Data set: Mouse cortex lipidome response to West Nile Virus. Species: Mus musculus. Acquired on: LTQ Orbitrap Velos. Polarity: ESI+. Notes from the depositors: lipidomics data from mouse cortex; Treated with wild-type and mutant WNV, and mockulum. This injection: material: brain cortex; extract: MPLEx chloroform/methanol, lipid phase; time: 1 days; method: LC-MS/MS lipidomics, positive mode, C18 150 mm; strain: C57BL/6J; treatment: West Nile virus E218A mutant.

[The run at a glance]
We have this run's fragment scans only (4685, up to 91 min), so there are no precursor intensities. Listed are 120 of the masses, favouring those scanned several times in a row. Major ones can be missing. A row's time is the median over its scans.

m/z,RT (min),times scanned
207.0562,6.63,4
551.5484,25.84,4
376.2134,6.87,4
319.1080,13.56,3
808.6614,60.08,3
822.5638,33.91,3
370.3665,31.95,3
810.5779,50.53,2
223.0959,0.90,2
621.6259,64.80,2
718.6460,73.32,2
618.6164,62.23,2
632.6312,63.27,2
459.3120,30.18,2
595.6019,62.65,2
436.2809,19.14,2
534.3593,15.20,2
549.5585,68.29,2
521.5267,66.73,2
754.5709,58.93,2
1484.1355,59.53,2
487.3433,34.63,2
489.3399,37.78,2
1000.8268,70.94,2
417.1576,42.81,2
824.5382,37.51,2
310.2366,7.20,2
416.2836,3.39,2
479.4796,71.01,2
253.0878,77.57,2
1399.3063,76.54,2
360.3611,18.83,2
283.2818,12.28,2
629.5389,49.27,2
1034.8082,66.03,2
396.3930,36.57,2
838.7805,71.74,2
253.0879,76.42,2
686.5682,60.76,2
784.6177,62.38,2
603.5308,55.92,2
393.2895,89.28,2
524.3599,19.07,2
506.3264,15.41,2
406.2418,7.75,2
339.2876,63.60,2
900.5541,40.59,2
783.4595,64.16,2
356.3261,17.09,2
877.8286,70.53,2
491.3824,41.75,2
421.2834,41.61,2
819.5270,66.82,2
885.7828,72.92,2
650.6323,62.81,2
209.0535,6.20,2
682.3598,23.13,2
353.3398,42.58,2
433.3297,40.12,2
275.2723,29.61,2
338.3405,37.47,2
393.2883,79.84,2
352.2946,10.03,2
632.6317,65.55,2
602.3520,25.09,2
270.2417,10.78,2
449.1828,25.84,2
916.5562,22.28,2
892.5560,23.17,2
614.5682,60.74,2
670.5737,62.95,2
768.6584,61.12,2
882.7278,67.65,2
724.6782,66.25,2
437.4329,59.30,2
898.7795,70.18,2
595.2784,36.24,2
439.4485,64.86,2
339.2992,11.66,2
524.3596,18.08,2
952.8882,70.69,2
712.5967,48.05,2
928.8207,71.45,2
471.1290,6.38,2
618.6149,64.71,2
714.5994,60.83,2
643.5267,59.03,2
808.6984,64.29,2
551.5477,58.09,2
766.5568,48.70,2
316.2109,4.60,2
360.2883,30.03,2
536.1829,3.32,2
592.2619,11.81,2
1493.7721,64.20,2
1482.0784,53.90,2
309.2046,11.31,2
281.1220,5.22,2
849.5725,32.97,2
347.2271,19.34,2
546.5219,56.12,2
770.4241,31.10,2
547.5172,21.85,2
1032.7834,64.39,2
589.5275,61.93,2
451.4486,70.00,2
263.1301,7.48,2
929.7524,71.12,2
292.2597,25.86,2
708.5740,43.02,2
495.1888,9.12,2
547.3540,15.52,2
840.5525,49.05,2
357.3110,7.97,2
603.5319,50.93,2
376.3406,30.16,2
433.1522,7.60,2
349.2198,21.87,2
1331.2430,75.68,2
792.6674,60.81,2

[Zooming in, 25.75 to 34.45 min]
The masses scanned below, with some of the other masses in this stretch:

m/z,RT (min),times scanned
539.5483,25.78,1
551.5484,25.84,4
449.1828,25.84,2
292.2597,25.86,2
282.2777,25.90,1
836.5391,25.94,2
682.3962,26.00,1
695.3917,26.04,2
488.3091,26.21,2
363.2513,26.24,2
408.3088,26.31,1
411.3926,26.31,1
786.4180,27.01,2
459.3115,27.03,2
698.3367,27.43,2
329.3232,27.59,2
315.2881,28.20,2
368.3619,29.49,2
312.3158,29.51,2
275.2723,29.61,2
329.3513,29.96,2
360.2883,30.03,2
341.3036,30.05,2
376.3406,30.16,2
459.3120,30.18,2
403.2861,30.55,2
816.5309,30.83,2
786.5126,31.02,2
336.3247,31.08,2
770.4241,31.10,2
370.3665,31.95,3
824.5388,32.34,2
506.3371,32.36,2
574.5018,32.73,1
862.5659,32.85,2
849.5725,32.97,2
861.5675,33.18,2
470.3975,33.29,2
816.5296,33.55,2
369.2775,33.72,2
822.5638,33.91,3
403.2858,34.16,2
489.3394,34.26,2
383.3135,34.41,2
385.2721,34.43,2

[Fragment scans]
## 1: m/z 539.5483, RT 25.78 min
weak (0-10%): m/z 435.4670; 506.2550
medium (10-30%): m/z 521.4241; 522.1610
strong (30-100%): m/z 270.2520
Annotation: Tentative composition C34H71N2O2+. This scan alone may not settle the call. Much of the strong signal is not assigned to this ion.

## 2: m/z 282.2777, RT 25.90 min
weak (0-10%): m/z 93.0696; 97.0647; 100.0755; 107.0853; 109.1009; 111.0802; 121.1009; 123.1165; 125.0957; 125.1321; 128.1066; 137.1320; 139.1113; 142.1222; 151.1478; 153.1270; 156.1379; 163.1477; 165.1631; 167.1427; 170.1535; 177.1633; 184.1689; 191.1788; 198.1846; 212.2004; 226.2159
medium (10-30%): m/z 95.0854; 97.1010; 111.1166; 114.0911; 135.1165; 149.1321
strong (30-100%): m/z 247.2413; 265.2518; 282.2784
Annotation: Losses from the precursor: NH3 to 265.2518, H2O + NH3 to 247.2413. Peaks explained: 265.2518 C18H33O+, 247.2413 C18H31+. Tentatively the lipid FA 18:1 amide (C18H35NO, [M+H]+).

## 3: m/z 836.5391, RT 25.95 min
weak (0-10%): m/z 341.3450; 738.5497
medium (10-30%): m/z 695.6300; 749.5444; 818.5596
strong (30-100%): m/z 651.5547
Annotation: Assigned ions: 749.5444 C44H78O7P+, 651.5547 C40H75O6+. Tentative composition C46H79NO10P+.

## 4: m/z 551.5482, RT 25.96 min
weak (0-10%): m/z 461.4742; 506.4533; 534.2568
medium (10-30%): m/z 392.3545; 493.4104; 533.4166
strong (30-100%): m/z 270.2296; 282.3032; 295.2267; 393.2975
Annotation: Tentative composition C35H71N2O2+. This scan alone may not settle the call.

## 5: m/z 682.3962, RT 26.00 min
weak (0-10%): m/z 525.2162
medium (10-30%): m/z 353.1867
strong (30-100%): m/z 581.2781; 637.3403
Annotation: Losses from the precursor: C2H7N to 637.3403.

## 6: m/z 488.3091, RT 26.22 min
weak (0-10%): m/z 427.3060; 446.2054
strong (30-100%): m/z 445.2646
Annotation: Tentative composition C23H48NNaO6P+.

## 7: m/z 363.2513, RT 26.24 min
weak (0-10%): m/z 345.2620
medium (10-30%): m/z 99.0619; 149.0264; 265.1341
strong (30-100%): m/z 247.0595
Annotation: Tentative composition C22H35O4+. This scan alone may not settle the call. Much of the strong signal is not assigned to this ion.

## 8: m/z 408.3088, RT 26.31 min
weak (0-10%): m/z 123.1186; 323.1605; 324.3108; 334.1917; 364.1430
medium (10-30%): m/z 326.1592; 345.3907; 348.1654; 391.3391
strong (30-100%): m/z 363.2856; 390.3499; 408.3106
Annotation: Tentative composition C24H42NO4+. This scan alone may not settle the call. Much of the strong signal is not assigned to this ion.

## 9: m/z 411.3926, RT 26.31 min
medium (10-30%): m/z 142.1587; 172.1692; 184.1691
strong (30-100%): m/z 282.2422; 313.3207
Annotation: Peaks explained: 313.3207 C19H41N2O+, 282.2422 C17H32NO2+, 184.1691 C11H22NO+. Ion C25H51N2O2+, likely [M+H]+ of C25H50N2O2; structure open. Class: Fatty Acyls.

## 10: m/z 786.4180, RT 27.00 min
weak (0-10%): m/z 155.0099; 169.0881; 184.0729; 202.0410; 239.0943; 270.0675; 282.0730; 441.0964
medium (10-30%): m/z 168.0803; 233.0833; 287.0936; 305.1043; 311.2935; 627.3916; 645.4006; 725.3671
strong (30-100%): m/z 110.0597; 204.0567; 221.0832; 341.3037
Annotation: Losses from the precursor: C2H8NO4P to 645.4006. Low-mass fragments fit 110.0597 C6H8NO+.

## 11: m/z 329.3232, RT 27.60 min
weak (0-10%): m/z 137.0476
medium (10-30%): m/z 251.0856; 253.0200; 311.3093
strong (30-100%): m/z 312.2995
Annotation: The ion is C20H42NO2+. What was isolated is the M+1 isotope of that ion.

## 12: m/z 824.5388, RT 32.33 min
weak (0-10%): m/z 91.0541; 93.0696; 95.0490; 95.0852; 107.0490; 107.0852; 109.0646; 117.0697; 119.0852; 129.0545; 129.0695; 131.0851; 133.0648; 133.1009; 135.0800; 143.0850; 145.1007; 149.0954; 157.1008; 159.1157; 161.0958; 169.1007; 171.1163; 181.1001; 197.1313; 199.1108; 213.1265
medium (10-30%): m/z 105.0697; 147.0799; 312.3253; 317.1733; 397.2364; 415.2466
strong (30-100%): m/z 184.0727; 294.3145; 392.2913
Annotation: The ion is C45H79NO10P+. Class: Glycerophospholipids.

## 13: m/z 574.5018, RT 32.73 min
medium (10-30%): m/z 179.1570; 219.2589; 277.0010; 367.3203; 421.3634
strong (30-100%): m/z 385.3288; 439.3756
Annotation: Candidate ion formulas, none certain: C33H68NO6+, score 0.13.

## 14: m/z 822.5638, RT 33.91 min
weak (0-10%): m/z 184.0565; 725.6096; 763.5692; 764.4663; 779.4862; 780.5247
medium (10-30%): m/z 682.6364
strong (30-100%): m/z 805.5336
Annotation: Tentative composition C46H81NO9P+. Class: Glycerophospholipids. This scan alone may not settle the call.

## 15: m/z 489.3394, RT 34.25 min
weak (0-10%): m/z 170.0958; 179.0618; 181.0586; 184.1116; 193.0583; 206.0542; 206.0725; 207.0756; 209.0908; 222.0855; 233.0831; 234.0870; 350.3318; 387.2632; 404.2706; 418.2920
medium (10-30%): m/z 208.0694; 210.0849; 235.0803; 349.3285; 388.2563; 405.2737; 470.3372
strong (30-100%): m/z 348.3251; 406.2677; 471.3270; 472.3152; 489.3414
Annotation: Losses from the precursor: NH3 to 472.3152. Low-mass fragments fit 170.0958 C12H12N+.

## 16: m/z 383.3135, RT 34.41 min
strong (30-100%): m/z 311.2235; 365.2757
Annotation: The ion is C23H43O4+. This scan alone may not settle the call.

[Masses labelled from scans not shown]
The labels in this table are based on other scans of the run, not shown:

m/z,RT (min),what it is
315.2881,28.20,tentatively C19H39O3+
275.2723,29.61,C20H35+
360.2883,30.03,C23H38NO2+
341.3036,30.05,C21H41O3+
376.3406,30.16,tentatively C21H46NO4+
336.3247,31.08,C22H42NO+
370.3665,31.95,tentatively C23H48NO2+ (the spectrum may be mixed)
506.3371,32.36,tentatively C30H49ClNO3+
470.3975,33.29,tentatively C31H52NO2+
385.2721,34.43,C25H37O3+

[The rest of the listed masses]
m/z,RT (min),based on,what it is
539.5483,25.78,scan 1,tentatively C34H71N2O2+ (the spectrum may be mixed)
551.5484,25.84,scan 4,tentatively C35H71N2O2+
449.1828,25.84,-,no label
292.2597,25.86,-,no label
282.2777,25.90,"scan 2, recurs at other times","tentatively FA 18:1 amide, C18H35NO [M+H]+, usually a lab contaminant (perhaps background, or a peak's tail)"
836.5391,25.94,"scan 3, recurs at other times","tentatively C46H79NO10P+ (perhaps background, or a peak's tail)"
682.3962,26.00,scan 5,no label
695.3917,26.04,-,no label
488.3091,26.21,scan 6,tentatively C23H48NNaO6P+
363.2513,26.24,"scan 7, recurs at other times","tentatively C22H35O4+ (the spectrum may be mixed) (perhaps background, or a peak's tail)"
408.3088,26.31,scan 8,tentatively C24H42NO4+ (the spectrum may be mixed)
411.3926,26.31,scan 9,probably C25H50N2O2 [M+H]+
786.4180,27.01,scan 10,no label
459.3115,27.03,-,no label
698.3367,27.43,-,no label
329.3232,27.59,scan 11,perhaps an isotope peak of C20H42NO2+
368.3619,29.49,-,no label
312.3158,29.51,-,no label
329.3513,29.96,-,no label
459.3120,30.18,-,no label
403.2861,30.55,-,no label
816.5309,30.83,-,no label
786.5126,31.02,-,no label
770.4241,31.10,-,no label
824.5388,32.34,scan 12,C45H79NO10P+
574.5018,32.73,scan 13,no label
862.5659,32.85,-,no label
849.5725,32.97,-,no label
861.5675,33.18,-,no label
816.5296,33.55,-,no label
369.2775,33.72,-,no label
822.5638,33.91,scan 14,tentatively C46H81NO9P+
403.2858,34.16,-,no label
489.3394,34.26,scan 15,no label
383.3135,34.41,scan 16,probably C23H43O4+